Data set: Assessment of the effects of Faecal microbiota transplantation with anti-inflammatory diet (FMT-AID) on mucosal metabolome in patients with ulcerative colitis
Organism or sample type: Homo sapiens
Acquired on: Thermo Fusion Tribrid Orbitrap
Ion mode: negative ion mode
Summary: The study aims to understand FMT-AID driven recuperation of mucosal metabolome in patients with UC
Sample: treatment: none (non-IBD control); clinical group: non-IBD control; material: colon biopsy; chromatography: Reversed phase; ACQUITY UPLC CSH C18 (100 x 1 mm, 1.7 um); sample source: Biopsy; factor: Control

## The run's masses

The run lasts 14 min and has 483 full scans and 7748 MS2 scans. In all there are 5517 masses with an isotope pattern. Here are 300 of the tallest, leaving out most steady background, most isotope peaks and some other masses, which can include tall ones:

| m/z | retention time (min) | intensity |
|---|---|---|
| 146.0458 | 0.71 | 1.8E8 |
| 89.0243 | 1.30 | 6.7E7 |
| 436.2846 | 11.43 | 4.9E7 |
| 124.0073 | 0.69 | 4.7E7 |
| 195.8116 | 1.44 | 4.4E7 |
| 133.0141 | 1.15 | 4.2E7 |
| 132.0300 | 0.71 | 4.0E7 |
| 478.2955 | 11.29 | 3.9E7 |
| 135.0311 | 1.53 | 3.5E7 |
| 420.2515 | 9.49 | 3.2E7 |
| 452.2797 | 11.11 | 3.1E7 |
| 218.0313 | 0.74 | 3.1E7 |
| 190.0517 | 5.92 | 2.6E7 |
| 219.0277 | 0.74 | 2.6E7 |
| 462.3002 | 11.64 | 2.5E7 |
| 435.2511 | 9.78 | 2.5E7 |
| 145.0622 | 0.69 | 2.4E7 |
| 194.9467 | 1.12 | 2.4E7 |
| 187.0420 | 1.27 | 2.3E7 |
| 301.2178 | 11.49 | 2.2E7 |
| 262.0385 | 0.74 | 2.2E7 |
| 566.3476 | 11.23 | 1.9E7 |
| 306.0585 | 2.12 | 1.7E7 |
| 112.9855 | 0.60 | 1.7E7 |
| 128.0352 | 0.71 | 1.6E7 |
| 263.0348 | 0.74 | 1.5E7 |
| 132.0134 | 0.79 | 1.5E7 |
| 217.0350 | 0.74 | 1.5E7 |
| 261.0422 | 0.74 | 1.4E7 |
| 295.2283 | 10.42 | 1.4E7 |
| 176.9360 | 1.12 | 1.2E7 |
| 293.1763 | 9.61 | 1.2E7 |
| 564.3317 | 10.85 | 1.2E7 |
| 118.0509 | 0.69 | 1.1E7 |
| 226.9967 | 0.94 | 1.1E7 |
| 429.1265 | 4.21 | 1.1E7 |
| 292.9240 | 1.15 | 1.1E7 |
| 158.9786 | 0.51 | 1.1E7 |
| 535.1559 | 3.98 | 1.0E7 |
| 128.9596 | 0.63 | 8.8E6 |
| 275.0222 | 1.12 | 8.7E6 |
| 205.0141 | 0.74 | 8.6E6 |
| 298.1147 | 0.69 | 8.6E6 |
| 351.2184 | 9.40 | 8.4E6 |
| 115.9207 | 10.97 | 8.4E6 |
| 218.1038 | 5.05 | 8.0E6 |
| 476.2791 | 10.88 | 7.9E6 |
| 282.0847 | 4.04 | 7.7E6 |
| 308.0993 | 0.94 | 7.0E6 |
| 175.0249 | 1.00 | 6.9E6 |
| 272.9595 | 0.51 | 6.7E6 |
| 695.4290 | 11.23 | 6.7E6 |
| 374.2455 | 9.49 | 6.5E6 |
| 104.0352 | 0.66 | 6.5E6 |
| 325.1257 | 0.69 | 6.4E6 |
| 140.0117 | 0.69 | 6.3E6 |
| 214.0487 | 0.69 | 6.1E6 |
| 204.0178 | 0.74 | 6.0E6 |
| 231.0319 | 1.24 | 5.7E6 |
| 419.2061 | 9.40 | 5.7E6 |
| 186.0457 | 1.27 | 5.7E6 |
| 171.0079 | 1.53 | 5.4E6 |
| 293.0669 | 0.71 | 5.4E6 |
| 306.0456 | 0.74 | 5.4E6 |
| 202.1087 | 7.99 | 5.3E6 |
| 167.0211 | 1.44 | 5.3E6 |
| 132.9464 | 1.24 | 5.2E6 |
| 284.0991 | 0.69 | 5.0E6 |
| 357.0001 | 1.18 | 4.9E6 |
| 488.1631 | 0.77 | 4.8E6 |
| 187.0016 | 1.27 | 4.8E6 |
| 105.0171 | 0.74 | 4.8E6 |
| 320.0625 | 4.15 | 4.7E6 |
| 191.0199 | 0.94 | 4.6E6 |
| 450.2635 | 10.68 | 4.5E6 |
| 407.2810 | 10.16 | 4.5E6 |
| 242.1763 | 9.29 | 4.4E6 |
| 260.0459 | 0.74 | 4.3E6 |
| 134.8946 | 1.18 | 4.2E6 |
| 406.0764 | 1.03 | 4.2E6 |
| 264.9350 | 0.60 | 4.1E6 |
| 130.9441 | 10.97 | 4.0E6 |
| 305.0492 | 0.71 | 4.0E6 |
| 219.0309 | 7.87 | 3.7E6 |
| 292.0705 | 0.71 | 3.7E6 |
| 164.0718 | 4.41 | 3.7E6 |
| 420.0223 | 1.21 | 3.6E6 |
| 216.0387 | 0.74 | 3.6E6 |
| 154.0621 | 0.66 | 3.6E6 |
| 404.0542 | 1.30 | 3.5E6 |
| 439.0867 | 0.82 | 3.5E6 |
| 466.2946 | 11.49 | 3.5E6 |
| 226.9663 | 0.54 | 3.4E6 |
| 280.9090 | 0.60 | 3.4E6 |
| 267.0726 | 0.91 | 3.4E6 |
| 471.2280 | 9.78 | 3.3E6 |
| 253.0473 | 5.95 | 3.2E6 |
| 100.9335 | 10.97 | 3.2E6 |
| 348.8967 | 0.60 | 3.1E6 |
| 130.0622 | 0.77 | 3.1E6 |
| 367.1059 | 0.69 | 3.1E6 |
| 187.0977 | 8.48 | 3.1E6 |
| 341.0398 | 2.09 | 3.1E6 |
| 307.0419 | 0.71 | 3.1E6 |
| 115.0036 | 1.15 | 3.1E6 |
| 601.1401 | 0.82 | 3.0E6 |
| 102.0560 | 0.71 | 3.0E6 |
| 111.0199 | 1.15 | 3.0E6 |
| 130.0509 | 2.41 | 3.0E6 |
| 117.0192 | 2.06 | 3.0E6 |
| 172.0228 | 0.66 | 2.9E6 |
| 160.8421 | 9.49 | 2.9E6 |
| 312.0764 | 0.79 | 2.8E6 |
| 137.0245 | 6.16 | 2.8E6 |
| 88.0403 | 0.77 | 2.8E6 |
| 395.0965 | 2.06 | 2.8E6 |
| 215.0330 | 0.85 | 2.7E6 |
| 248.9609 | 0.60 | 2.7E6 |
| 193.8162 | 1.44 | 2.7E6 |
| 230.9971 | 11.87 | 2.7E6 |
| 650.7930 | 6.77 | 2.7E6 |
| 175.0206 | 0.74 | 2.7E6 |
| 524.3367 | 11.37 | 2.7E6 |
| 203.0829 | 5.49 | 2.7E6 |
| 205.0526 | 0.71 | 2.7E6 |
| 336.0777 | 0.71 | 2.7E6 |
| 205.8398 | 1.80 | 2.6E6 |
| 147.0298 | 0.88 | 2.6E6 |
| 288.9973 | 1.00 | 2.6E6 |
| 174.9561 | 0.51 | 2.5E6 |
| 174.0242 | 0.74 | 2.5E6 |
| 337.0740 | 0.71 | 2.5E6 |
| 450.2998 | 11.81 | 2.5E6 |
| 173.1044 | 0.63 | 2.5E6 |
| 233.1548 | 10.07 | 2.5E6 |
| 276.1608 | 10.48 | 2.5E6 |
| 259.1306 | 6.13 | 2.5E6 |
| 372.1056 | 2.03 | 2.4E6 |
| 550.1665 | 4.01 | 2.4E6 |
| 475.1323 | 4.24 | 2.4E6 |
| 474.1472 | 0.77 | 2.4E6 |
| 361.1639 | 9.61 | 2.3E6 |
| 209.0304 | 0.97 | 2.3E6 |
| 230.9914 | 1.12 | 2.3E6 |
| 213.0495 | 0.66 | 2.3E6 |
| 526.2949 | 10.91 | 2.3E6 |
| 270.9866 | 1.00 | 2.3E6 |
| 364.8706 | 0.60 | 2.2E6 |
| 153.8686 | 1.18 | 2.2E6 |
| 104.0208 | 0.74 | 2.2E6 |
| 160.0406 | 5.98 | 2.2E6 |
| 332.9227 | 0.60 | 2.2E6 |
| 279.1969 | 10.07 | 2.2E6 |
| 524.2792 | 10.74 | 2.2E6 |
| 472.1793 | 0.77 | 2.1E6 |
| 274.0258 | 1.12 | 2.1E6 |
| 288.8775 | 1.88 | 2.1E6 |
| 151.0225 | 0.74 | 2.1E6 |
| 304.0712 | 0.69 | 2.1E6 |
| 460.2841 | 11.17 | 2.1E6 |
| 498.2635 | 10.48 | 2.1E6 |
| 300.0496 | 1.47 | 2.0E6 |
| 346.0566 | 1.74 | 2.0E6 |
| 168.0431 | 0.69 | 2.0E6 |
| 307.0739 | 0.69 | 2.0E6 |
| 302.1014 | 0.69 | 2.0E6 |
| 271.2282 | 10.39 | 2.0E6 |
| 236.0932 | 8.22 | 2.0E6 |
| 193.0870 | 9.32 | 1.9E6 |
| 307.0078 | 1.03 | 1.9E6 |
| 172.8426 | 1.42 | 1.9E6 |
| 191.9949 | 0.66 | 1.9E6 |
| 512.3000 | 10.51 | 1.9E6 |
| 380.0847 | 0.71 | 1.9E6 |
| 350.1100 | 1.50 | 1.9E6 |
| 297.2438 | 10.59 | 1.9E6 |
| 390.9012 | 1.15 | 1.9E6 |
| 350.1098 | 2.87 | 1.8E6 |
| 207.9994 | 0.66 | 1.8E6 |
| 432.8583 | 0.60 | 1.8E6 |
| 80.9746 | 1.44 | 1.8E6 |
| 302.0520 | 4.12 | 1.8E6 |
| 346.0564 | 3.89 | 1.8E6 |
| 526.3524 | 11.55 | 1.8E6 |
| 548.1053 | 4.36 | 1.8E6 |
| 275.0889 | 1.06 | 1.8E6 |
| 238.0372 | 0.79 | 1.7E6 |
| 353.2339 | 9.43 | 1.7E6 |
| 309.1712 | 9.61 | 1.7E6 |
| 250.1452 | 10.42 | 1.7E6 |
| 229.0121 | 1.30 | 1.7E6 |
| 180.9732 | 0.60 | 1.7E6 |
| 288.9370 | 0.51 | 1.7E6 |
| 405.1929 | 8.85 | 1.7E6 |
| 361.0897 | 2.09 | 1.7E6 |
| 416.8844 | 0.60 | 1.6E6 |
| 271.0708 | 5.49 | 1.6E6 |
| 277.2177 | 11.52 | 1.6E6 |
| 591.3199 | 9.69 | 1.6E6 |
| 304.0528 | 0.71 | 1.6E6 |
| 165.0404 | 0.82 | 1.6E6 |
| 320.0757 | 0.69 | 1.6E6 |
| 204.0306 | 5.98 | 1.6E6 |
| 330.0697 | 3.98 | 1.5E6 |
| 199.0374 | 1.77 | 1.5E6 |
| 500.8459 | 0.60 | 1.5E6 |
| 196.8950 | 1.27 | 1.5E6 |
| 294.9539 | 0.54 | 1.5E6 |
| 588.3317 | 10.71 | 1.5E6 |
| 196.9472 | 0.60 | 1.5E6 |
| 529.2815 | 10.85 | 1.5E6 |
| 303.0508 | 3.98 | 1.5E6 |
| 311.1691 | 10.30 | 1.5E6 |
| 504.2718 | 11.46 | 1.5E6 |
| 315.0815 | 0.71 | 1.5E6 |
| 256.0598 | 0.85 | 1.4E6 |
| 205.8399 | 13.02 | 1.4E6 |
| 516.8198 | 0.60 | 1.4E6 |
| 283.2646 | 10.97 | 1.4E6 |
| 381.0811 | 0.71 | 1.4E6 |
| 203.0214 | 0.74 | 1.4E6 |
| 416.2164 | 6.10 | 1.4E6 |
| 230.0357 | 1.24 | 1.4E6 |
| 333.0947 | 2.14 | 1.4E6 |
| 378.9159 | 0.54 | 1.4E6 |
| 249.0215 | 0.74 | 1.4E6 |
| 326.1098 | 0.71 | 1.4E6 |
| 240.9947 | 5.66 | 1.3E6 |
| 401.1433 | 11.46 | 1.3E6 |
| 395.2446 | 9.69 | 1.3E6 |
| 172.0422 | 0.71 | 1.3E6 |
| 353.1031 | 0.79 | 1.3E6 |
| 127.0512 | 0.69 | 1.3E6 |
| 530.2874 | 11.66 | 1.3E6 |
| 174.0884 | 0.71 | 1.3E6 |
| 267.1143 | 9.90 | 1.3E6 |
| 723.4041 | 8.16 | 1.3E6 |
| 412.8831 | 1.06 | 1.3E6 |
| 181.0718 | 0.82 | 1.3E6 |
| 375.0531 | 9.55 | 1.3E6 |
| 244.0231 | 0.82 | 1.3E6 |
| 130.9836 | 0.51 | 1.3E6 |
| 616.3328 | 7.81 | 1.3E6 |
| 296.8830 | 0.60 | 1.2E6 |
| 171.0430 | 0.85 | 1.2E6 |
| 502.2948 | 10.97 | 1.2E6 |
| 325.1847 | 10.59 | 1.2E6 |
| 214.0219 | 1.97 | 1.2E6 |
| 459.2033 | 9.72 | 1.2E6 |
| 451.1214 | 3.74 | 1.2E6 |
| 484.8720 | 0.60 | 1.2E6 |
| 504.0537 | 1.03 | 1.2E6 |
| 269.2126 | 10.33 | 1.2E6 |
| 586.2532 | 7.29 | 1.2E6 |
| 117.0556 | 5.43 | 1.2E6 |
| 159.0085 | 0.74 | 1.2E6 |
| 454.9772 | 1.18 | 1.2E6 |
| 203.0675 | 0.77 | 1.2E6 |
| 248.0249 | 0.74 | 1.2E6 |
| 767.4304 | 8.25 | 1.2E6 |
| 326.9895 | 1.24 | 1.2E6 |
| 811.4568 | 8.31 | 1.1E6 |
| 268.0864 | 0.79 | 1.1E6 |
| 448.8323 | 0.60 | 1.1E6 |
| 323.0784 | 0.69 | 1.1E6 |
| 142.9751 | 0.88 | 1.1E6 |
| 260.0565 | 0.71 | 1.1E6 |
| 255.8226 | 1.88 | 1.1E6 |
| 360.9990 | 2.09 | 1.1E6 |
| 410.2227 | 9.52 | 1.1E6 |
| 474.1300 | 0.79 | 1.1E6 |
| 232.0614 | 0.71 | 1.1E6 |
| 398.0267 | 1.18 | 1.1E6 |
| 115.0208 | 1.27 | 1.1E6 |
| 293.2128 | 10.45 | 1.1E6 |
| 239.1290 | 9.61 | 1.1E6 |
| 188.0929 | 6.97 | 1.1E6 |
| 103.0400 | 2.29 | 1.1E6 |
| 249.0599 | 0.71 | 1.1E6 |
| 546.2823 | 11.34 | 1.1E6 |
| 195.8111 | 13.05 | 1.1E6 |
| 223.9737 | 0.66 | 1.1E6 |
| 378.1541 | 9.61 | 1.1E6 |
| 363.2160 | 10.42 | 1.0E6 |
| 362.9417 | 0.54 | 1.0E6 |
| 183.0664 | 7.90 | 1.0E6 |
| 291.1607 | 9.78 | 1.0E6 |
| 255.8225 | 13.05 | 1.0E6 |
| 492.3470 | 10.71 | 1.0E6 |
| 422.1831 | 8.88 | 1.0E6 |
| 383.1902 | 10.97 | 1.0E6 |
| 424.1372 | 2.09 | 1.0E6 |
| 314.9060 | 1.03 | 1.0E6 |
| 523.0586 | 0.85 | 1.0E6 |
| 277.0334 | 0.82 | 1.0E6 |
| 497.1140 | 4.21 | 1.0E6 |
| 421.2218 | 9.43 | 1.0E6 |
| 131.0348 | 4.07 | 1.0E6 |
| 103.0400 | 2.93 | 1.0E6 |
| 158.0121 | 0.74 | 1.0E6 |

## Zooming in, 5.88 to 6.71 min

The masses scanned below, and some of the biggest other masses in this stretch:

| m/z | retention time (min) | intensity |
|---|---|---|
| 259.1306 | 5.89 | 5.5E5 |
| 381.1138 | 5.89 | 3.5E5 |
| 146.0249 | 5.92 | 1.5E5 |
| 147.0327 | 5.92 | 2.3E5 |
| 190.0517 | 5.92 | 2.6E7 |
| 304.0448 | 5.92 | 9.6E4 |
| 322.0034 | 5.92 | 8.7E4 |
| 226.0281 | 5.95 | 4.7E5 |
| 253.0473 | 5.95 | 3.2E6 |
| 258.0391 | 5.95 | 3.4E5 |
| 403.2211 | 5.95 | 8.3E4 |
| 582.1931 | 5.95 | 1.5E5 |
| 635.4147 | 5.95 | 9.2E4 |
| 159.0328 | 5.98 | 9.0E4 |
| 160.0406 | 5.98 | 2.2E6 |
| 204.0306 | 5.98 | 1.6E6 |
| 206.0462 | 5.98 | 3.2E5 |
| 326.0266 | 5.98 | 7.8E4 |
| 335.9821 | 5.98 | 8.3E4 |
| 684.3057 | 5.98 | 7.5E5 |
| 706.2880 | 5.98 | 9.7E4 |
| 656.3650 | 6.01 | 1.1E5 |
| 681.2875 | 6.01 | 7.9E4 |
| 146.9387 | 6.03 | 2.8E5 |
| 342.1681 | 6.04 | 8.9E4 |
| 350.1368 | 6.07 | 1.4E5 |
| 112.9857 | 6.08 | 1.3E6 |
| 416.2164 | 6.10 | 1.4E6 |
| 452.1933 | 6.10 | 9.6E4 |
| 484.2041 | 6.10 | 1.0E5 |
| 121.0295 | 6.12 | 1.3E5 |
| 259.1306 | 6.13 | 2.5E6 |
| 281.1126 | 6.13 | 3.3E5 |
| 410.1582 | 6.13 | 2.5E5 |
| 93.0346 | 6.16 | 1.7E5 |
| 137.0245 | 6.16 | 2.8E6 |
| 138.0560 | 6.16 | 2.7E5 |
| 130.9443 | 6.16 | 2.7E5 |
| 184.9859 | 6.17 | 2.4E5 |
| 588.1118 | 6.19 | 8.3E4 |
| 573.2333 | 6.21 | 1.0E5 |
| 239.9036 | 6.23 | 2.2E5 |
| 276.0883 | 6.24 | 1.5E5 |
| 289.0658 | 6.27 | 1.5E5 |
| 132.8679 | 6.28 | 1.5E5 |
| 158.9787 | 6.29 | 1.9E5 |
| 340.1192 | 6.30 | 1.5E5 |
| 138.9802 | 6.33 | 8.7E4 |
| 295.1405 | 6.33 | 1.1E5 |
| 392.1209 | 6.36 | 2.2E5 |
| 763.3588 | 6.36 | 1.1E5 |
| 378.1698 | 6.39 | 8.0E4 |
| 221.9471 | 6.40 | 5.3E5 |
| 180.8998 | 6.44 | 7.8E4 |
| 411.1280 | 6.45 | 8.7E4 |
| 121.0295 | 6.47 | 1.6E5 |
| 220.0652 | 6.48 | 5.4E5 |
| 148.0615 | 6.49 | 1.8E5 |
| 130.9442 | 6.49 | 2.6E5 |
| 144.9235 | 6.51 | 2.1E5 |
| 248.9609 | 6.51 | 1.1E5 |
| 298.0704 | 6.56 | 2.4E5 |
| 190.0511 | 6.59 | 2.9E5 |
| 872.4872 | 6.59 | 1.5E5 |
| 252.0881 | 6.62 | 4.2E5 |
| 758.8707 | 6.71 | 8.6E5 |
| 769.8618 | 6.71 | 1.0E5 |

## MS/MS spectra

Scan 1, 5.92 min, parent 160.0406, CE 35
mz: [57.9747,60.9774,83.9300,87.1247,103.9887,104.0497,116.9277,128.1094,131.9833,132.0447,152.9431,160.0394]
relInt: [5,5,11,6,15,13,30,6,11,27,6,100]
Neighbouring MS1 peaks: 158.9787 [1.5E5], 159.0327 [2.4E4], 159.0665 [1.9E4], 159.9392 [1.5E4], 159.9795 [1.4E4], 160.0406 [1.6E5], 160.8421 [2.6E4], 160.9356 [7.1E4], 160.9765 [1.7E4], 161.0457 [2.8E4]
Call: C9H6NO2-; most likely C9H7NO2 as [M-H]-. No structure assigned.

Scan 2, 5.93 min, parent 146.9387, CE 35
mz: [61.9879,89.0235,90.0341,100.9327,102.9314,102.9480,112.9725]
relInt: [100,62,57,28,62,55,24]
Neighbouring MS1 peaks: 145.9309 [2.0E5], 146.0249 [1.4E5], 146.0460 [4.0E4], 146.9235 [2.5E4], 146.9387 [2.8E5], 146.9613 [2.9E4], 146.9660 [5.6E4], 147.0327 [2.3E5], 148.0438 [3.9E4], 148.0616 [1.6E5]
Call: Losses from the precursor: CO2 to 102.9480. The spectrum may be mixed.

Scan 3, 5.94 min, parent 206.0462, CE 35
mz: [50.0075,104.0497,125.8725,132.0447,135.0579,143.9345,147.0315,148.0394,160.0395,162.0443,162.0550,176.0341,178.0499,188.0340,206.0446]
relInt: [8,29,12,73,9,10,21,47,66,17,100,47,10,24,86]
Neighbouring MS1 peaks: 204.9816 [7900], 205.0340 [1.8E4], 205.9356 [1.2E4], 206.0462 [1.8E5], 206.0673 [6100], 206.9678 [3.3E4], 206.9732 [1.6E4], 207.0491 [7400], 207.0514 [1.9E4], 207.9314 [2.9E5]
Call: Appears at about the same time as scan 1, and together they fit one molecule, C9H7NO2, as [M-H]- there and [M+HCOO]- here. The ion is then C10H8NO4-.
Peak assignments:
104.0497 C7H6N-
132.0447 C8H6NO- (loss of C2H2O3)
147.0315 C8H5NO2-•
148.0394 C8H6NO2- (loss of C2H2O2)
160.0395 C9H6NO2- (loss of CH2O2)
162.0550 C9H8NO2- (loss of CO2)
176.0341 C9H6NO3- (loss of CH2O)
178.0499 C9H8NO3- (loss of CO)
206.0446 C10H8NO4- precursor

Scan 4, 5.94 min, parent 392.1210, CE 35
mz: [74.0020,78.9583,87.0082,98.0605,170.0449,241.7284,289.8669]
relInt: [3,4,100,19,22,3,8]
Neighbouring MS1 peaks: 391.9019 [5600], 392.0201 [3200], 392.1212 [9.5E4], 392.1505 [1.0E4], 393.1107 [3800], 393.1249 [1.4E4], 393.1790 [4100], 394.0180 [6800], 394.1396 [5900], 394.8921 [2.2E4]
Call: C15H22NO11-; most likely C15H23NO11 as [M-H]-. No structure assigned. Likely class: Organooxygen compounds.
Peak assignments:
87.0082 C3H3O3-
98.0605 C5H8NO-
170.0449 C7H8NO4-
Candidates for C15H23NO11 [M-H]-, with the chance of each:
CC(=O)NC1C(O)CC(O)(C(=O)O)OC1C(O)C(COC(C)=O)OC(C)=O, p=18%
CC(=O)NC1C(O)CC(O)(C(=O)O)OC1C(OC(C)=O)C(O)COC(C)=O, p=12%
CC(=O)NC(C(O)CC(=O)C(=O)O)C(O)C(OC(C)=O)C(O)COC(C)=O, p=3%
not listed, p=67%

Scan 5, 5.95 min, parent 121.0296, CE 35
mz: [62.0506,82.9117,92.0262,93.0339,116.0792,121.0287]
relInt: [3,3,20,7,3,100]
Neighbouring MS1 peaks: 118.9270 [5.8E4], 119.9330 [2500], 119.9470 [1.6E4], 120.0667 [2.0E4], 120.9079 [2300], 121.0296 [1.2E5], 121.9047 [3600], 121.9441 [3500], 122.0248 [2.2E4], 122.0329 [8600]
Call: C7H5O2-; most likely C7H6O2 as [M-H]-. No structure assigned.
Peak assignments:
92.0262 C6H4O-•
93.0339 C6H5O- (loss of CO)
121.0287 C7H5O2- precursor
Candidates for C7H6O2 [M-H]-, with the chance of each:
4-hydroxybenzaldehyde, O=Cc1ccc(O)cc1, p=41%
3-Hydroxybenzaldehyde, O=Cc1cccc(O)c1, p=17%
oxepine-4-carbaldehyde, O=CC1=CC=COC=C1, p=7%
2-Hydroxybenzaldehyde, O=Cc1ccccc1O, p=6%
not listed, p=29%

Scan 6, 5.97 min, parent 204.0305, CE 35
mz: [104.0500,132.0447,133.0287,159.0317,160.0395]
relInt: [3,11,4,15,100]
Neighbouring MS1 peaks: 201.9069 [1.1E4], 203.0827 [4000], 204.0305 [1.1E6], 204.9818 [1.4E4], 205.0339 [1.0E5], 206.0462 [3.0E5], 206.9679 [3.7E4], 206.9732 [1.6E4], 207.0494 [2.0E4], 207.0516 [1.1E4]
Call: C10H6NO4-; most likely C10H7NO4 as [M-H]-. No structure assigned.
Peak assignments:
132.0447 C8H6NO- (loss of C2O3)
133.0287 C8H5O2- (loss of C2HNO2)
159.0317 C9H5NO2-•
160.0395 C9H6NO2- (loss of CO2)

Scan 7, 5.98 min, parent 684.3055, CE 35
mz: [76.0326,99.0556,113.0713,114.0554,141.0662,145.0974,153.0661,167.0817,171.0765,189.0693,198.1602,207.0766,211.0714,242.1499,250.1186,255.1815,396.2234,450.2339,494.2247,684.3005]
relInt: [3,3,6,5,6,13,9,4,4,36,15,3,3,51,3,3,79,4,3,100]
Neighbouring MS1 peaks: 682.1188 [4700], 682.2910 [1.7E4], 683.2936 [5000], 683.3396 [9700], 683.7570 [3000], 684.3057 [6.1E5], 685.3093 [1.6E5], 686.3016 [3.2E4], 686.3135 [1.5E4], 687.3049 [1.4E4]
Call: C29H46N7O10S-; most likely C29H47N7O10S as [M-H]-. No structure assigned. Likely class: Polypeptides.
Peak assignments:
113.0713 C5H9N2O-
114.0554 C5H8NO2-
141.0662 C6H9N2O2-
145.0974 C6H13N2O2-
153.0661 C7H9N2O2-
167.0817 C8H11N2O2-
171.0765 C7H11N2O3-
198.1602 C10H20N3O-
242.1499 C11H20N3O3-
255.1815 C12H23N4O2-
396.2234 C18H30N5O5-
494.2247 C19H36N5O8S-
684.3005 C29H46N7O10S- precursor
Candidates for C29H47N7O10S [M-H]-, with the chance of each:
CSCCC(NC(C)=O)C(=O)NC(CC(=O)O)C(=O)N1CCCC1C(=O)NCC(=O)N1CCCC1C(=O)NC(CCCCN)C(=O)O (in silico), p=19%
not listed, p=81%

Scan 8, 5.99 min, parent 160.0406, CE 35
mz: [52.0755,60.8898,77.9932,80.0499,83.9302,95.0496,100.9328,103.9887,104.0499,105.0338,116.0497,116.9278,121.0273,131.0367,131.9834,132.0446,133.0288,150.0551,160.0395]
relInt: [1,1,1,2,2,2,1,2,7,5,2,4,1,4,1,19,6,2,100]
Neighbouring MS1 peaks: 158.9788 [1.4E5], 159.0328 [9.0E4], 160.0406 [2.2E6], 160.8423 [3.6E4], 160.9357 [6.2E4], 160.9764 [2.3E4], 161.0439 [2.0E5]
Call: C9H6NO2-; most likely C9H7NO2 as [M-H]-. No structure assigned.
Peak assignments:
104.0499 C7H6N- (loss of C2O2)
105.0338 C7H5O- (loss of C2HNO)
116.0497 C8H6N- (loss of CO2)
131.0367 C8H5NO-•
132.0446 C8H6NO- (loss of CO)
133.0288 C8H5O2- (loss of HCN)
160.0395 C9H6NO2- precursor

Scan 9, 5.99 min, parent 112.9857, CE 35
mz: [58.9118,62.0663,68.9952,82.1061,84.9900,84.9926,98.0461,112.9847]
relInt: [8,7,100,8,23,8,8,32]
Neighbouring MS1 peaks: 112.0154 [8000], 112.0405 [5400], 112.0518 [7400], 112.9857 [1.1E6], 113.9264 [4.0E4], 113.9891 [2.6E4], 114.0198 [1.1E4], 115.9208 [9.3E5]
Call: C2F3O2-; most likely C2HF3O2 as [M-H]-. No structure assigned.
Peak assignments:
68.9952 CF3- (loss of CO2)
84.9900 CF3O- (loss of CO)
112.9847 C2F3O2- precursor
Candidates for C2HF3O2 [M-H]-, with the chance of each:
Trifluoroacetic acid, O=C(O)C(F)(F)F, p=46%
2,2-difluoro-2-hydroxyacetyl fluoride, O=C(F)C(O)(F)F, p=26%
difluoromethyl carbonofluoridate, O=C(F)OC(F)F, p=3%
not listed, p=25%

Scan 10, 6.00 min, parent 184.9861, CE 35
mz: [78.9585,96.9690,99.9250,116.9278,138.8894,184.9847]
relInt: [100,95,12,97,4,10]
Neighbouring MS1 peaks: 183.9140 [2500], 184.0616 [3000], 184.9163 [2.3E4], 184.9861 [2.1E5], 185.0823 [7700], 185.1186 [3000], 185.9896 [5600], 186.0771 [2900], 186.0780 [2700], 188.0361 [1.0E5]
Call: Composition C3H6O7P-; not identified further.
Peak assignments:
78.9585 O3P-
96.9690 H2O4P- (loss of C3H4O3)
184.9847 C3H6O7P- precursor

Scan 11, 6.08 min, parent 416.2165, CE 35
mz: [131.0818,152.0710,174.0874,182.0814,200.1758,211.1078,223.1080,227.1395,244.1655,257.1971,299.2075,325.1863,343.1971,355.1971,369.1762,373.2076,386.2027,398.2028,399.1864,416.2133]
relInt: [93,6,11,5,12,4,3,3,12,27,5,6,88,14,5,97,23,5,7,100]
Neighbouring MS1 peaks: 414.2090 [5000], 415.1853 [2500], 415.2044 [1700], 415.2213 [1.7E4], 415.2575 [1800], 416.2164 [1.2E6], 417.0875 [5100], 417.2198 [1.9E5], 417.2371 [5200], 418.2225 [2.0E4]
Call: C17H30N5O7-; most likely C17H31N5O7 as [M-H]-. No structure assigned. Likely class: Polypeptides.
Peak assignments:
131.0818 C5H11N2O2-
152.0710 C8H10NO2-
174.0874 C6H12N3O3-
182.0814 C9H12NO3-
200.1758 C10H22N3O-
211.1078 C10H15N2O3-
244.1655 C11H22N3O3-
257.1971 C12H25N4O2-
299.2075 C14H27N4O3-
325.1863 C15H25N4O4- (loss of C2H5NO3)
343.1971 C15H27N4O5- (loss of C2H3NO2)
355.1971 C16H27N4O5- (loss of CH3NO2)
369.1762 C16H25N4O6- (loss of CH5NO)
373.2076 C16H29N4O6- (loss of HNCO)
386.2027 C16H28N5O6- (loss of CH2O)
398.2028 C17H28N5O6- (loss of H2O)
399.1864 C17H27N4O7- (loss of NH3)
416.2133 C17H30N5O7- precursor

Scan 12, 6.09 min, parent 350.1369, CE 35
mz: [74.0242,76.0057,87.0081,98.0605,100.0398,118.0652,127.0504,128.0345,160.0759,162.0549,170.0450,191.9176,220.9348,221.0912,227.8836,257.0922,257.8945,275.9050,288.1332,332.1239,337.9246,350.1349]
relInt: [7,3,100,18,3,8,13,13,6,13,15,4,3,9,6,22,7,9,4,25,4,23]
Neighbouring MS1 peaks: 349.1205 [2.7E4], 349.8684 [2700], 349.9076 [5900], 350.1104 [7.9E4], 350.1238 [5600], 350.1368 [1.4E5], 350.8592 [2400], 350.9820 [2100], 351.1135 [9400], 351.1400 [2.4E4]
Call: C16H20N3O6-; most likely C16H21N3O6 as [M-H]-. No structure assigned.
Peak assignments:
74.0242 C2H4NO2-
87.0081 C3H3O3-
98.0605 C5H8NO-
118.0652 C8H8N-
127.0504 C5H7N2O2-
128.0345 C5H6NO3-
160.0759 C10H10NO-
162.0549 C9H8NO2-
170.0450 C7H8NO4-
221.0912 C11H13N2O3-
257.0922 C14H13N2O3- (loss of C2H7NO3)
332.1239 C16H18N3O5- (loss of H2O)
350.1349 C16H20N3O6- precursor
Candidates for C16H21N3O6 [M-H]-, with the chance of each:
Glu-Phe-Gly, NC(CCC(=O)O)C(=O)NC(Cc1ccccc1)C(=O)NCC(=O)O, p=13%
not listed, p=87%

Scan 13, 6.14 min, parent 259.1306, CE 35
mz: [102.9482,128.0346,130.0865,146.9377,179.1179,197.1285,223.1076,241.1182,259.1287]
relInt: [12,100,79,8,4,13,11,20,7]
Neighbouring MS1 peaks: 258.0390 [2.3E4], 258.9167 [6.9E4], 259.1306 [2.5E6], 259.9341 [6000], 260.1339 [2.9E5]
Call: Composition C11H19N2O5-; not identified further. Likely class: Carboxylic acids and derivatives.
Peak assignments:
128.0346 C5H6NO3-
130.0865 C6H12NO2-
197.1285 C10H17N2O2- (loss of CH2O3)
223.1076 C11H15N2O3- (loss of 2 H2O)
241.1182 C11H17N2O4- (loss of H2O)
259.1287 C11H19N2O5- precursor

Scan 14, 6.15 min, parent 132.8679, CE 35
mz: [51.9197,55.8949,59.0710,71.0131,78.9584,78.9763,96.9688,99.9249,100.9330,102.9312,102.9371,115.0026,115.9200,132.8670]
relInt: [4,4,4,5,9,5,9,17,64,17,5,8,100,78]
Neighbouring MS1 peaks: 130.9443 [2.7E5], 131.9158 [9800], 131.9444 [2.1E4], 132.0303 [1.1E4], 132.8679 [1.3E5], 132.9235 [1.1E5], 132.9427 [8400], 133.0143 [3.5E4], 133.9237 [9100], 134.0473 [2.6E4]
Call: No annotation. The spectrum may be mixed.

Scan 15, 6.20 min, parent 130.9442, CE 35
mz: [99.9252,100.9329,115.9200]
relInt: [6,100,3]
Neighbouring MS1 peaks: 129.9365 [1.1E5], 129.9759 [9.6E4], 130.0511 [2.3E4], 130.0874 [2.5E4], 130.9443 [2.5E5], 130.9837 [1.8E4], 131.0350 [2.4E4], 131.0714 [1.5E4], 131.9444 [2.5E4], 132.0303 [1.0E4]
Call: Reads as inorganic or metal-containing ion.

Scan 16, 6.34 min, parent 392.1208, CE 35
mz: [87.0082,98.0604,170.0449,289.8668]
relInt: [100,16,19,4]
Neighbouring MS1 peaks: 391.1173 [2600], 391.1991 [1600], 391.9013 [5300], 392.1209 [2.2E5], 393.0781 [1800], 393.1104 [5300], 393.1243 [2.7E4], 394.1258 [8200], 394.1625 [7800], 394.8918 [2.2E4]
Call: C15H22NO11-; most likely C15H23NO11 as [M-H]-. No structure assigned. Likely class: Organooxygen compounds.
Peak assignments:
87.0082 C3H3O3-
98.0604 C5H8NO-
170.0449 C7H8NO4-
Candidates for C15H23NO11 [M-H]-, with the chance of each:
CC(=O)NC1C(O)CC(O)(C(=O)O)OC1C(O)C(COC(C)=O)OC(C)=O, p=18%
CC(=O)NC1C(O)CC(O)(C(=O)O)OC1C(OC(C)=O)C(O)COC(C)=O, p=12%
CC(=O)NC(C(O)CC(=O)C(=O)O)C(O)C(OC(C)=O)C(O)COC(C)=O, p=3%
not listed, p=67%

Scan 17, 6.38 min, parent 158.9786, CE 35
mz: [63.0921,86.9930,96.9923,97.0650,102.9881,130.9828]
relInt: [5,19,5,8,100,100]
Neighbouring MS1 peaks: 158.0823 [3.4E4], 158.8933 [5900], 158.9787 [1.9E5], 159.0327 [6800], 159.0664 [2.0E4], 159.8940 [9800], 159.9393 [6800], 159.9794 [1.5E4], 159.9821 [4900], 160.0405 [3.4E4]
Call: Probably not a sample metabolite as such: magnesium adduct ion, MgC3H3O6-.

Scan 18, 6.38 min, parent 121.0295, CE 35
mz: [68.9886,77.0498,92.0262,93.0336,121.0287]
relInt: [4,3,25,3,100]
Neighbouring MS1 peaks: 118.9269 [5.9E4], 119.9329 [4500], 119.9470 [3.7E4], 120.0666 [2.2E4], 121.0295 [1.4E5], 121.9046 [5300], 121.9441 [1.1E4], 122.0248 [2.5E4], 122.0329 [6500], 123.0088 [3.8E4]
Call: [M-H]- of C7H6O2; a weak lead is 4-hydroxybenzaldehyde, O=Cc1ccc(O)cc1 or something close to it. Likely class: Organooxygen compounds.
Peak assignments:
92.0262 C6H4O-•
93.0336 C6H5O- (loss of CO)
121.0287 C7H5O2- precursor
Candidates for C7H6O2 [M-H]-, with the chance of each:
4-hydroxybenzaldehyde, O=Cc1ccc(O)cc1, p=41%
3-Hydroxybenzaldehyde, O=Cc1cccc(O)c1, p=13%
2-Hydroxybenzaldehyde, O=Cc1ccccc1O, p=9%
not listed, p=37%

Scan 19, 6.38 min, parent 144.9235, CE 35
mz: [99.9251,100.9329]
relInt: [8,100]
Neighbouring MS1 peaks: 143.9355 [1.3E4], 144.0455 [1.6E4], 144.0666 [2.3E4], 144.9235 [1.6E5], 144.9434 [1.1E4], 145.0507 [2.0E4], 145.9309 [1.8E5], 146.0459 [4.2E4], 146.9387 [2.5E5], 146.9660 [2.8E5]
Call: Reads as inorganic or metal-containing ion.

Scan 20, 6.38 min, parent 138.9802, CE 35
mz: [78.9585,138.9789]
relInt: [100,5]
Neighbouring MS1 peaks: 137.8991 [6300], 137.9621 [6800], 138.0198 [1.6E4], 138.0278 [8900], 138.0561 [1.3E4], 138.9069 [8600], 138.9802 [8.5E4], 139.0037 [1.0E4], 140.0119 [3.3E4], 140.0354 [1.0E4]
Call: Composition C2H4O5P-; not identified further.
Peak assignments:
78.9585 O3P- (loss of C2H4O2)
138.9789 C2H4O5P- precursor

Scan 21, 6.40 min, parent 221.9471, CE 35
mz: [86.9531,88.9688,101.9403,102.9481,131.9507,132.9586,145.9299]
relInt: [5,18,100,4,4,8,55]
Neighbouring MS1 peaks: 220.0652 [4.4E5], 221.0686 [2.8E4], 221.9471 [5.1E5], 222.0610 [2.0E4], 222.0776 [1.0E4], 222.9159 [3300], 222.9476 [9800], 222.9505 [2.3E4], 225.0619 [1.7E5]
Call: Reads as inorganic or metal-containing ion.

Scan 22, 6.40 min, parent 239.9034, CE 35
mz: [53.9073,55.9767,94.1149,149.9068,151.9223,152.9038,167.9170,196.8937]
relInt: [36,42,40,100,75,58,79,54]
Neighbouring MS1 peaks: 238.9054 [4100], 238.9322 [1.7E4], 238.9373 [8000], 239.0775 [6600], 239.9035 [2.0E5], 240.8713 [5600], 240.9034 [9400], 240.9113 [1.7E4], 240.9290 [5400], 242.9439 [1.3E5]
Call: Reads as inorganic or metal-containing ion.

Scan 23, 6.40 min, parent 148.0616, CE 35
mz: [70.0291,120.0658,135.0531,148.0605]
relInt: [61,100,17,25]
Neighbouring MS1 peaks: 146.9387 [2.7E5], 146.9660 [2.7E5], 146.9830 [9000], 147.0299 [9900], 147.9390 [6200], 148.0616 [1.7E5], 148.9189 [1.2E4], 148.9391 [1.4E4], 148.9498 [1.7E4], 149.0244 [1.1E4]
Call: Ion formula probably C5H10NO4-.
Peak assignments:
70.0291 C3H4NO- (loss of C2H6O3)
120.0658 C4H10NO3- (loss of CO)
148.0605 C5H10NO4- precursor

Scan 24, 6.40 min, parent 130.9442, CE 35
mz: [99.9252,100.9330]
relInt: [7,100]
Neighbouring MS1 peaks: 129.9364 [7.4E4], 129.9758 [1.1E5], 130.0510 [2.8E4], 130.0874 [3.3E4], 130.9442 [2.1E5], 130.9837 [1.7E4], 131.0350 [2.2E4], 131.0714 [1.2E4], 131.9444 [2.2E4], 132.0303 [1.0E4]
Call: Reads as inorganic or metal-containing ion.

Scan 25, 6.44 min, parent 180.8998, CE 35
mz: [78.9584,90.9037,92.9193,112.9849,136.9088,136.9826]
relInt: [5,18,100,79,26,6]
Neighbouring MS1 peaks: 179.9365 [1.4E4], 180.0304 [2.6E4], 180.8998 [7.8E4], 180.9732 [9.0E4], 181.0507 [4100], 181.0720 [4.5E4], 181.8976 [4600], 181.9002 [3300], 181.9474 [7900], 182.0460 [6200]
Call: Reads as inorganic or metal-containing ion. The spectrum may be mixed.

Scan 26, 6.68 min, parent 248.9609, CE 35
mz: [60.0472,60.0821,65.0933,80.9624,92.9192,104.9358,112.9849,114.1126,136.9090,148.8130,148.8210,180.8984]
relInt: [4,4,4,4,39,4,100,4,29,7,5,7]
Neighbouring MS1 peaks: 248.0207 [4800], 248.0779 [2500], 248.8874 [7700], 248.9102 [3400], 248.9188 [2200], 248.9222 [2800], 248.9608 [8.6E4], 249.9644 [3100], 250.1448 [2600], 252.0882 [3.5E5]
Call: Reads as inorganic or metal-containing ion. A better scan would help confirm this.

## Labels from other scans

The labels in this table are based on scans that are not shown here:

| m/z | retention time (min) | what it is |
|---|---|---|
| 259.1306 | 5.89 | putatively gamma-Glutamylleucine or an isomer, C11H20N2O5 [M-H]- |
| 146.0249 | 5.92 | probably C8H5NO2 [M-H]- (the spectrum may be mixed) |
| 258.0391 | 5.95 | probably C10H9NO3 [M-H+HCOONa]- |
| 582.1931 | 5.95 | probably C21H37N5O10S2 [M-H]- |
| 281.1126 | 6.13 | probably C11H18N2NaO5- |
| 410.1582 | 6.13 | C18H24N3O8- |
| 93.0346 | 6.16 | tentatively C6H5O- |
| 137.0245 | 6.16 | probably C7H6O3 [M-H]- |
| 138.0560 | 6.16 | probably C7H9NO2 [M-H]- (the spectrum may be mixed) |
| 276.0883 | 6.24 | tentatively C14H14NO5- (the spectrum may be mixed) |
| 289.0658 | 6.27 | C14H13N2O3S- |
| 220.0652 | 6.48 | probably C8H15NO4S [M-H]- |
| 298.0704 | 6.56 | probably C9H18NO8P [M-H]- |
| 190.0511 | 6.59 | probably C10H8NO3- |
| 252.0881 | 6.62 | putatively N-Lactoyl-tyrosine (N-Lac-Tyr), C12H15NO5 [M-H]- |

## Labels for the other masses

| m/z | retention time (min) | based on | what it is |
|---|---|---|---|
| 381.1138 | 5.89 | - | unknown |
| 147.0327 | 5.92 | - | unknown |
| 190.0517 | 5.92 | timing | probably [M-H]- of the molecule that gives 258.0391 (C10H9NO3) |
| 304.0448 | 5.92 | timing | probably [M+CF3COO]- of the molecule that gives 258.0391 (C10H9NO3) |
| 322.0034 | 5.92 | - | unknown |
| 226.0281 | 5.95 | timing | probably [M+Cl]- of the molecule that gives 258.0391 (C10H9NO3) |
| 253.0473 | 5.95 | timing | probably [M+NO3]- of the molecule that gives 258.0391 (C10H9NO3) |
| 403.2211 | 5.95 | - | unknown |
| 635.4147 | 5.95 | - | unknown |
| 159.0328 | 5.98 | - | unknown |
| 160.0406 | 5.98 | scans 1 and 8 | probably C9H7NO2 [M-H]- |
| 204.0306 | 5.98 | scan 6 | probably C10H7NO4 [M-H]- |
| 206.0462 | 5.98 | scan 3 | probably C10H9NO4 [M-H]- |
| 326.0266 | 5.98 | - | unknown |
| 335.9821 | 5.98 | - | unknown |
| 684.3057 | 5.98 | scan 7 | probably C29H47N7O10S [M-H]- |
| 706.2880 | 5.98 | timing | probably [M+Na-2H]- of the molecule that gives 684.3057 (C29H47N7O10S) |
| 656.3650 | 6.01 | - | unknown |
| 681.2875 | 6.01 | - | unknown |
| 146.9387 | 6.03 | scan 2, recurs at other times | unknown (perhaps background, or a peak's tail) |
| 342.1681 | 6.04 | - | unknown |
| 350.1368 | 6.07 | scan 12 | probably C16H21N3O6 [M-H]- |
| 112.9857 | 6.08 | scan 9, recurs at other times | probably C2HF3O2 [M-H]- (perhaps background, or a peak's tail) |
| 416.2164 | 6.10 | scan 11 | probably C17H31N5O7 [M-H]- |
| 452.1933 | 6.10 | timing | probably [M+Cl]- of the molecule that gives 416.2164 (C17H31N5O7) |
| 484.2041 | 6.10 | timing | probably [M-H+HCOONa]- of the molecule that gives 416.2164 (C17H31N5O7) |
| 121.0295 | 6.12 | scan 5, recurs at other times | probably C7H6O2 [M-H]- (perhaps background, or a peak's tail) |
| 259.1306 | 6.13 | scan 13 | C11H19N2O5- |
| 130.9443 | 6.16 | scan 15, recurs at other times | probably an inorganic or metal-containing ion (perhaps background, or a peak's tail) |
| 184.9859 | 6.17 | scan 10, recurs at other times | C3H6O7P- (perhaps background, or a peak's tail) |
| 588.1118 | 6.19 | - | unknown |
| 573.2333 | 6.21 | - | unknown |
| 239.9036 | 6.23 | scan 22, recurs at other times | probably an inorganic or metal-containing ion (perhaps background, or a peak's tail) |
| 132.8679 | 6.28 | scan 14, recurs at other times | unknown (perhaps background, or a peak's tail) |
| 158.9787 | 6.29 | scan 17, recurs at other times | probably a magnesium adduct ion (perhaps background, or a peak's tail) |
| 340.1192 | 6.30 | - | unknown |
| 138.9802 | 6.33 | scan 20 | C2H4O5P- |
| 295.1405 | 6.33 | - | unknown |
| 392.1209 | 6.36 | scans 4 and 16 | probably C15H23NO11 [M-H]- |
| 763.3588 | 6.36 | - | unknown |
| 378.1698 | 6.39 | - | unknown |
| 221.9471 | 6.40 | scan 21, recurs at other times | probably an inorganic or metal-containing ion (perhaps background, or a peak's tail) |
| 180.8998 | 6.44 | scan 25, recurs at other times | probably an inorganic or metal-containing ion (perhaps background, or a peak's tail) |
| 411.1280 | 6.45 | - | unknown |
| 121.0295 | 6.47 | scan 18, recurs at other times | tentatively 4-hydroxybenzaldehyde or an isomer, C7H6O2 [M-H]- (perhaps background, or a peak's tail) |
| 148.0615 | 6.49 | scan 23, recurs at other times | tentatively C5H10NO4- (perhaps background, or a peak's tail) |
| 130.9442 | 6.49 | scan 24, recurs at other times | probably an inorganic or metal-containing ion (perhaps background, or a peak's tail) |
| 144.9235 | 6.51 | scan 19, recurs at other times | probably an inorganic or metal-containing ion (perhaps background, or a peak's tail) |
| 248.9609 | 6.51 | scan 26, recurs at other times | probably an inorganic or metal-containing ion (perhaps background, or a peak's tail) |
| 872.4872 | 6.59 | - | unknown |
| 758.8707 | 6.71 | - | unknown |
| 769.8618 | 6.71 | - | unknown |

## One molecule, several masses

- At 5.95 min, 5 masses probably come from one molecule, C10H9NO3: 258.0391 [M-H+HCOONa]-, 190.0517 [M-H]-, 226.0281 [M+Cl]-, 253.0473 [M+NO3]- and 304.0448 [M+CF3COO]-.
- At 5.98 min, 2 masses probably come from one molecule, C29H47N7O10S: 684.3057 [M-H]- and 706.2880 [M+Na-2H]-.
- At 6.10 min, 3 masses probably come from one molecule, C17H31N5O7: 416.2164 [M-H]-, 452.1933 [M+Cl]- and 484.2041 [M-H+HCOONa]-.